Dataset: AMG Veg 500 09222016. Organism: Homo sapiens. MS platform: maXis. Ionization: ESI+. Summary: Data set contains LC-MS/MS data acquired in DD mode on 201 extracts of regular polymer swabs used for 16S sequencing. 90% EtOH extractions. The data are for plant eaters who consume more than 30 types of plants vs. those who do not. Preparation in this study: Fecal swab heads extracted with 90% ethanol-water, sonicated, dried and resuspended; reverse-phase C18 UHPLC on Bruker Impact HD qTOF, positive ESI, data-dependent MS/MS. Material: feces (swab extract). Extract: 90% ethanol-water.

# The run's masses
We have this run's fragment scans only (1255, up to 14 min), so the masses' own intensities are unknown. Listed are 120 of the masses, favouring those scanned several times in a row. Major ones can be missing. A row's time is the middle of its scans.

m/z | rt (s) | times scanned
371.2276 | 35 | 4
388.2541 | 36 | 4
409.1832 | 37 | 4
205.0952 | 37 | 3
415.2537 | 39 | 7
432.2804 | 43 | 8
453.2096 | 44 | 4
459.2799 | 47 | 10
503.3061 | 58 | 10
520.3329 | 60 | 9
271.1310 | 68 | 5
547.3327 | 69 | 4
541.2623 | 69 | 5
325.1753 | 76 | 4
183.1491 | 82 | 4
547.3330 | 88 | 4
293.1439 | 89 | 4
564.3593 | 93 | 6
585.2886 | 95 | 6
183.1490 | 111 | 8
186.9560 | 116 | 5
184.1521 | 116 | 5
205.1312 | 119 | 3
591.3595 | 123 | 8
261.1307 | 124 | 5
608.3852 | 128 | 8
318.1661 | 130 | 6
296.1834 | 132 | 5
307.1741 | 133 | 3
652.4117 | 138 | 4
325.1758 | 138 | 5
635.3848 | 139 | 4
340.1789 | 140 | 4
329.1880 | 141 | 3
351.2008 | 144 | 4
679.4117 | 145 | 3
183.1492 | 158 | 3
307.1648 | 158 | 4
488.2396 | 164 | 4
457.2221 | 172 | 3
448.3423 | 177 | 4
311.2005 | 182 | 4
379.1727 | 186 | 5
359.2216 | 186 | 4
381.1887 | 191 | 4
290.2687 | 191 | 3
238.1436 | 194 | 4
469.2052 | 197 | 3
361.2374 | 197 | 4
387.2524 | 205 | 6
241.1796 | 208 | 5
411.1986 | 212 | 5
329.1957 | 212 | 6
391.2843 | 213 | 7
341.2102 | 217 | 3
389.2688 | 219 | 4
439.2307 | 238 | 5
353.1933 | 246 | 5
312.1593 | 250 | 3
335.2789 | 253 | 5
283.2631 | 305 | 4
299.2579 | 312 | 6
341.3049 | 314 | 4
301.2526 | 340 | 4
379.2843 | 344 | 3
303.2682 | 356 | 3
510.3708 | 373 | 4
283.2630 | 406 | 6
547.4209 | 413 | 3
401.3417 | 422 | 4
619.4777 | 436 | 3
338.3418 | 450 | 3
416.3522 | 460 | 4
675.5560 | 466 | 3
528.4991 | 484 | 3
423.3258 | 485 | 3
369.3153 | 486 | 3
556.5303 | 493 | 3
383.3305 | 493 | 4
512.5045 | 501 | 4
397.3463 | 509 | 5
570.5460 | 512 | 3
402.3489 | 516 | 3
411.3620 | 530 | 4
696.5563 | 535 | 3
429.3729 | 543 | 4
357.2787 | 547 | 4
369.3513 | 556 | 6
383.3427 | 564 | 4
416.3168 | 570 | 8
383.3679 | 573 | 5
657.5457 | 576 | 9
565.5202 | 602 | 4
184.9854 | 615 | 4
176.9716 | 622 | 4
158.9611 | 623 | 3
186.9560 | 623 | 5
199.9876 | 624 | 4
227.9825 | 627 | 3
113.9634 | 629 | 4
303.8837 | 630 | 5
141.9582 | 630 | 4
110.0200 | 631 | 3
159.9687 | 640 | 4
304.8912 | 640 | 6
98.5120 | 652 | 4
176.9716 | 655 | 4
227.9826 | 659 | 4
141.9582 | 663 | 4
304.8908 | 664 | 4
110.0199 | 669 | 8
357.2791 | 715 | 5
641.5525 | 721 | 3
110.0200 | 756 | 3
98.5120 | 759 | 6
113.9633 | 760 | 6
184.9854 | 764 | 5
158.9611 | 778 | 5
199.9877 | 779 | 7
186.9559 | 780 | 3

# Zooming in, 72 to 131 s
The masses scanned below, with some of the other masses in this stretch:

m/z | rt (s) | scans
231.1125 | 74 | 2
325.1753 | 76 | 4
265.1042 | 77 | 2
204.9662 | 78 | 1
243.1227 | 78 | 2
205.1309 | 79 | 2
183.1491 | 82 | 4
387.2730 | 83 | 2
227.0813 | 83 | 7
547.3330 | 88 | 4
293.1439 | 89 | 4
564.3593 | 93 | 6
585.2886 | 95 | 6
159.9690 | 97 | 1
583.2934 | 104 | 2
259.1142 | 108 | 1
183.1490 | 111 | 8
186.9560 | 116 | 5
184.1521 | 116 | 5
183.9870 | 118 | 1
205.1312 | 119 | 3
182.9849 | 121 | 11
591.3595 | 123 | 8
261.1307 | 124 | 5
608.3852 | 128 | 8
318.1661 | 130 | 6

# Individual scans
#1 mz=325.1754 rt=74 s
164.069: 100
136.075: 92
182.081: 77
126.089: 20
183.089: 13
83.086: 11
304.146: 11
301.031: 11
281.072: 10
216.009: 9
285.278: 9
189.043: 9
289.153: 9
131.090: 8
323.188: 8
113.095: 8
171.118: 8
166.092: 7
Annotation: Ion formula probably C16H25N2O5+. Estimated probability 0.59.
Assigned peaks: 183.089 C9H13NO3+•; 182.081 C9H12NO3+; 136.075 C8H10NO+

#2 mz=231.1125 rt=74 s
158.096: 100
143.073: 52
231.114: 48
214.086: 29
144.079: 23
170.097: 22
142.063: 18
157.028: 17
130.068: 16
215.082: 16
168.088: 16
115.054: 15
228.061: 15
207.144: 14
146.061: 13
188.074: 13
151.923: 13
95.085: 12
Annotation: [M+H]+ of C13H14N2O2; best candidate, uncertain: Tetrahydroharman-3-carboxylic acid, CC1NC(C(=O)O)Cc2c1[nH]c1ccccc21. Estimated probability 0.60.
Chance of each structure for C13H14N2O2 [M+H]+: Tetrahydroharman-3-carboxylic acid, CC1NC(C(=O)O)Cc2c1[nH]c1ccccc21 0.60; something else 0.40
Assigned peaks: 231.114 C13H15N2O2+ precursor; 215.082 C12H11N2O2+ (loss of CH4); 214.086 C13H12NO2+ (loss of NH3); 170.097 C12H12N+ (loss of CH3NO2); 158.096 C11H12N+ (loss of C2H3NO2); 146.061 C9H8NO+ (loss of C4H7NO); 143.073 C10H9N+•; 115.054 C9H7+; 95.085 C7H11+

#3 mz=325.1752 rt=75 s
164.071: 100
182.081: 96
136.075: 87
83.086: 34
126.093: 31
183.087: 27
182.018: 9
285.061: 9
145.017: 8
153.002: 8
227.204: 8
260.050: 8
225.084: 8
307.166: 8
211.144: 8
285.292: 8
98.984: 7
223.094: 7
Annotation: Ion formula probably C16H25N2O5+. Estimated probability 0.79.
Assigned peaks: 211.144 C11H19N2O2+; 182.081 C9H12NO3+; 164.071 C9H10NO2+; 136.075 C8H10NO+; 83.086 C6H11+

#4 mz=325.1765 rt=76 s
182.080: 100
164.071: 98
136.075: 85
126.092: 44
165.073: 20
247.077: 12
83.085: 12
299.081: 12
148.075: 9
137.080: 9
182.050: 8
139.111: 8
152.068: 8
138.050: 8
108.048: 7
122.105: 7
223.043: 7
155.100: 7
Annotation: Ion formula probably C16H25N2O5+. A better scan would help confirm this. Estimated probability 0.77.
Assigned peaks: 182.080 C9H12NO3+; 164.071 C9H10NO2+; 148.075 C9H10NO+; 139.111 C9H15O+; 136.075 C8H10NO+; 126.092 C7H12NO+; 83.085 C6H11+

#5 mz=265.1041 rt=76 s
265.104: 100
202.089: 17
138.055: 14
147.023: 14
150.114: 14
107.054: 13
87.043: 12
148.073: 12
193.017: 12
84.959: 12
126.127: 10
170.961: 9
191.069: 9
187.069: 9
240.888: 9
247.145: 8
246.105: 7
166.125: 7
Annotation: Ion formula probably C12H18NaO5+. Another ion of the same compound would help confirm this.

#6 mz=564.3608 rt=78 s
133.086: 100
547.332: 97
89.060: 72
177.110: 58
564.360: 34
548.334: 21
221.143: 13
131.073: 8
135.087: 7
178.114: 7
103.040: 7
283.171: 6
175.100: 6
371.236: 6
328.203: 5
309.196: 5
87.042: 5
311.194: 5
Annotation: [M+NH4]+ of C24H50O13; best candidate, uncertain: dodecaethylene glycol, OCCOCCOCCOCCOCCOCCOCCOCCOCCOCCOCCOCCO. A better scan would help confirm this. Estimated probability 0.66.
Chance of each structure for C24H50O13 [M+NH4]+: dodecaethylene glycol, OCCOCCOCCOCCOCCOCCOCCOCCOCCOCCOCCOCCO 0.66; something else 0.34
Assigned peaks: 564.360 C24H54NO13+ precursor; 547.332 C24H51O13+ (loss of NH3); 133.086 C6H13O3+; 89.060 C4H9O2+

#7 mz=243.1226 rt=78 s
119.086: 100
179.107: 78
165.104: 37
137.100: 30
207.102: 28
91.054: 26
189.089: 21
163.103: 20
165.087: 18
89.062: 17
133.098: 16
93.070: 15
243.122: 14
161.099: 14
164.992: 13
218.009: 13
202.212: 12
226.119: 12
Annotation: Ion C12H19O5+, likely [M+H]+ of C12H18O5; structure open.

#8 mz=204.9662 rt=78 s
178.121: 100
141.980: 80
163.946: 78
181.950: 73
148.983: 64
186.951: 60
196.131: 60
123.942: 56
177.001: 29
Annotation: Likely inorganic or metal-containing ion. Estimated probability 0.65.

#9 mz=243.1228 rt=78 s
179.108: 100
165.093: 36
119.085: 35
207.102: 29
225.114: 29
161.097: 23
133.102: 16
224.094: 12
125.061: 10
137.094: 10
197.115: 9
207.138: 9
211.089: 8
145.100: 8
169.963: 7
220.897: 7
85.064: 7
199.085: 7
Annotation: Ion formula probably C12H19O5+. A better scan would help confirm this.

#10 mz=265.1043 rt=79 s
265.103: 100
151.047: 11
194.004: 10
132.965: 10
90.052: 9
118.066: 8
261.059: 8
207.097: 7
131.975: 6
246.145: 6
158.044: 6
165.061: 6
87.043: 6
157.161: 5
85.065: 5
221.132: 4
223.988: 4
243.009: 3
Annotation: Comes out with scan 7, and together they fit one molecule, C12H18O5, as [M+H]+ there and [M+Na]+ here. So this ion is probably C12H18NaO5+.

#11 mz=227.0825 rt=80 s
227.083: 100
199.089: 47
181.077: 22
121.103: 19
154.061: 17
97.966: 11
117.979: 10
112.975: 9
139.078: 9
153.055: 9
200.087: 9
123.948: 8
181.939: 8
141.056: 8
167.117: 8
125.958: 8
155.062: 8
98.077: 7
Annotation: Neutral losses: CH2O2 to 181.077. By mass alone: 167.117 C9H15N2O+.

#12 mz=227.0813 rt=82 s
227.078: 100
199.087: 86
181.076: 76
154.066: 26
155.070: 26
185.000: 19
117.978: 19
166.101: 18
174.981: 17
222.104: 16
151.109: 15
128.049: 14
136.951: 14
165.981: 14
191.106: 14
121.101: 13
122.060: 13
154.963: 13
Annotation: Neutral losses: CO to 199.087, CH2O2 to 181.076. By mass alone: 128.049 C9H6N+, 121.101 C9H13+.

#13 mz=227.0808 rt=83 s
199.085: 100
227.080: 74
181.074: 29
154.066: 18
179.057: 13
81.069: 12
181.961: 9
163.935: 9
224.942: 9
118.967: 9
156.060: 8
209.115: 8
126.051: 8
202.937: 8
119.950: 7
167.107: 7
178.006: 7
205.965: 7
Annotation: Ion C13H11N2O2+, likely [M+H]+ of C13H10N2O2; structure open. A better scan would help confirm this. Estimated probability 0.77.
Assigned peaks: 227.080 C13H11N2O2+ precursor; 199.085 C12H11N2O+ (loss of CO); 154.066 C11H8N+ (loss of C2H3NO2)

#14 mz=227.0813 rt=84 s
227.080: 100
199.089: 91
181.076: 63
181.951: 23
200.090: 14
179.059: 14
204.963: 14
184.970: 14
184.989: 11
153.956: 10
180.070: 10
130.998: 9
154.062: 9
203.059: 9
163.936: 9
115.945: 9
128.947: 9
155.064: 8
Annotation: Ion formula probably C13H11N2O2+.

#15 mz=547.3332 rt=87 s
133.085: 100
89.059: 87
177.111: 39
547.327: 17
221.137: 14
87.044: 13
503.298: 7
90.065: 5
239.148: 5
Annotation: [M+H]+ of C24H50O13; best candidate, uncertain: dodecaethylene glycol, OCCOCCOCCOCCOCCOCCOCCOCCOCCOCCOCCOCCO. Estimated probability 0.68.
Chance of each structure for C24H50O13 [M+H]+: dodecaethylene glycol, OCCOCCOCCOCCOCCOCCOCCOCCOCCOCCOCCOCCO 0.68; something else 0.32
Assigned peaks: 547.327 C24H51O13+ precursor; 239.148 C10H23O6+; 221.137 C10H21O5+; 133.085 C6H13O3+; 89.059 C4H9O2+; 87.044 C4H7O2+

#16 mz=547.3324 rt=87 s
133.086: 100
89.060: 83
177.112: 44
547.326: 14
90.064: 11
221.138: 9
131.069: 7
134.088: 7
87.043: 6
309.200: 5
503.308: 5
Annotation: [M+H]+ of C24H50O13; best candidate, uncertain: dodecaethylene glycol, OCCOCCOCCOCCOCCOCCOCCOCCOCCOCCOCCOCCO. Estimated probability 0.68. Likely class: Organooxygen compounds.
Chance of each structure for C24H50O13 [M+H]+: dodecaethylene glycol, OCCOCCOCCOCCOCCOCCOCCOCCOCCOCCOCCOCCO 0.68; something else 0.32
Assigned peaks: 547.326 C24H51O13+ precursor; 221.138 C10H21O5+; 177.112 C8H17O4+; 133.086 C6H13O3+; 89.060 C4H9O2+; 87.043 C4H7O2+

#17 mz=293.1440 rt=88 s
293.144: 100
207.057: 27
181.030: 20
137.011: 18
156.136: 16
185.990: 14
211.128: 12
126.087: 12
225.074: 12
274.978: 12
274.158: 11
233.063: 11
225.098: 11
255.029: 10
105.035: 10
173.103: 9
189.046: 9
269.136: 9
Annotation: By mass alone: 173.103 C6H13N4O2+.

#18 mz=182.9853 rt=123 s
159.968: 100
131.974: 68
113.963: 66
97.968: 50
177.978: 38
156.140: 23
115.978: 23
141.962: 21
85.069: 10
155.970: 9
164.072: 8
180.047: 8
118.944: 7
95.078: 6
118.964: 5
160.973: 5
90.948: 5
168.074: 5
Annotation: Likely inorganic or metal-containing ion. Estimated probability 0.80.

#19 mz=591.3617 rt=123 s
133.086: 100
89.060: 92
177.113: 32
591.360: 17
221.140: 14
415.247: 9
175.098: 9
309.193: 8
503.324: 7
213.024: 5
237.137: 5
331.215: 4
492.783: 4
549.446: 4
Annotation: By mass alone: 133.086 C6H13O3+, 89.060 C4H9O2+. Often a marker: 133.086 (polyethylene glycol unit), 89.060 (polyethylene glycol unit); isomers are possible.

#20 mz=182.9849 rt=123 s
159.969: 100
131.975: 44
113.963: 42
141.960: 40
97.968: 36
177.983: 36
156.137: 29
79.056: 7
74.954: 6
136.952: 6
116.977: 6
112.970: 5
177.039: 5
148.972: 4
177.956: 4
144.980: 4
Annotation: Likely inorganic or metal-containing ion. Estimated probability 0.80.

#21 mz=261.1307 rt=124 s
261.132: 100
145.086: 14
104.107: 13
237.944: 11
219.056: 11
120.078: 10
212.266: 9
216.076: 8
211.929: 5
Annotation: Composition C10H22NaO6+; not identified further. Another ion of the same compound would help confirm this.

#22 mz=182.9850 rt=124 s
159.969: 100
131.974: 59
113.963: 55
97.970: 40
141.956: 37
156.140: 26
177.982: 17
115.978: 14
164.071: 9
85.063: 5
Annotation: Likely inorganic or metal-containing ion. Estimated probability 0.80.

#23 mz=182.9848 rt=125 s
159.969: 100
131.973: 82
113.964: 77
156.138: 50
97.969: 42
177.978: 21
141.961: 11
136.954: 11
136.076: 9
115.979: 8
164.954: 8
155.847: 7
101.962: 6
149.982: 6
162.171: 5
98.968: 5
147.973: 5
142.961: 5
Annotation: Likely inorganic or metal-containing ion. Estimated probability 0.80.

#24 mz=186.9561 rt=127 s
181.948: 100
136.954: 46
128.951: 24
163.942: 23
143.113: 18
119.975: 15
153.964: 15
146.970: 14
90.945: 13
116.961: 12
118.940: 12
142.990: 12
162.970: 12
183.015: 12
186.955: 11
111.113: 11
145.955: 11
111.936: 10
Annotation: Likely inorganic or metal-containing ion. Estimated probability 0.65.

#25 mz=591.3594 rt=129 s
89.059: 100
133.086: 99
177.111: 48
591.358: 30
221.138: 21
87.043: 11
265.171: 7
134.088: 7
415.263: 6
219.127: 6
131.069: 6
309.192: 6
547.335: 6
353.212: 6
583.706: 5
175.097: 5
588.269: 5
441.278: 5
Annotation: Likely HO-PEG13-OH, OCCOCCOCCOCCOCCOCCOCCOCCOCCOCCOCCOCCOCCO (C26H54O14, [M+H]+). A better scan would help confirm this. Estimated probability 0.86.
Chance of each structure for C26H54O14 [M+H]+: HO-PEG13-OH, OCCOCCOCCOCCOCCOCCOCCOCCOCCOCCOCCOCCOCCO 0.86; something else 0.14
Assigned peaks: 591.358 C26H55O14+ precursor; 221.138 C10H21O5+ (piece *CCOCCOCCOCCOCCO); 177.111 C8H17O4+ (piece *CCOCCOCCOCCO); 175.097 C8H15O4+; 133.086 C6H13O3+ (piece *CCOCCOCCO); 89.059 C4H9O2+ (piece *CCOCCO)

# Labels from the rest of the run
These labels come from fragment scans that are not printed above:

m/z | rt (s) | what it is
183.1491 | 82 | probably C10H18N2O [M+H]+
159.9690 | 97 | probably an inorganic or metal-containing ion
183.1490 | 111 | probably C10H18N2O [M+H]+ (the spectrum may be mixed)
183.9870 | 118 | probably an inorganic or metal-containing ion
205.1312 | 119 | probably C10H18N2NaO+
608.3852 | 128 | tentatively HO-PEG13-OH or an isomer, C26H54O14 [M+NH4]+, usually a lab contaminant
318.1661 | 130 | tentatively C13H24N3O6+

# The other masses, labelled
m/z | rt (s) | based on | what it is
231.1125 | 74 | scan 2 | tentatively Tetrahydroharman-3-carboxylic acid, C13H14N2O2 [M+H]+
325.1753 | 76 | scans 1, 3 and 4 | tentatively C16H25N2O5+
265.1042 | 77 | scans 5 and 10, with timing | probably [M+Na]+ of the molecule that gives 243.1227 (C12H18O5)
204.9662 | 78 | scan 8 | probably an inorganic or metal-containing ion
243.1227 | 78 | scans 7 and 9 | probably C12H18O5 [M+H]+
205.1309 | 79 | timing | probably [M+Na]+ of the molecule that gives 183.1491 (C10H18N2O)
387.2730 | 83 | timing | probably [2M+Na]+ of the molecule that gives 183.1491 (C10H18N2O)
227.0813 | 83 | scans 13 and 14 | probably C13H10N2O2 [M+H]+
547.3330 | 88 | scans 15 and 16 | tentatively dodecaethylene glycol, C24H50O13 [M+H]+, usually a lab contaminant
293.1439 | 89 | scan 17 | unknown
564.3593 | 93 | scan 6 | tentatively dodecaethylene glycol, C24H50O13 [M+NH4]+, usually a lab contaminant
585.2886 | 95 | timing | probably [M+K]+ of the molecule that gives 564.3593 (tentatively dodecaethylene glycol), usually a lab contaminant
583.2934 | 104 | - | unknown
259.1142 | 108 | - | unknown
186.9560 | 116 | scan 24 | probably an inorganic or metal-containing ion
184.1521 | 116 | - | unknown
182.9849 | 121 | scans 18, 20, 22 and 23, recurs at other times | probably an inorganic or metal-containing ion (perhaps background, or a peak's tail)
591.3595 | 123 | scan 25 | likely HO-PEG13-OH, C26H54O14 [M+H]+, usually a lab contaminant
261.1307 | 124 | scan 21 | probably C10H22NaO6+

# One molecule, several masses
- At 78 s, 2 masses probably come from one molecule, C12H18O5: 243.1227 [M+H]+ and 265.1042 [M+Na]+.
- At 82 s, 3 masses probably come from one molecule, C10H18N2O: 183.1491 [M+H]+, 205.1309 [M+Na]+ and 387.2730 [2M+Na]+.
- At 93 s, 2 masses probably come from one molecule, tentatively dodecaethylene glycol (C24H50O13), usually a lab contaminant: 564.3593 [M+NH4]+ and 585.2886 [M+K]+.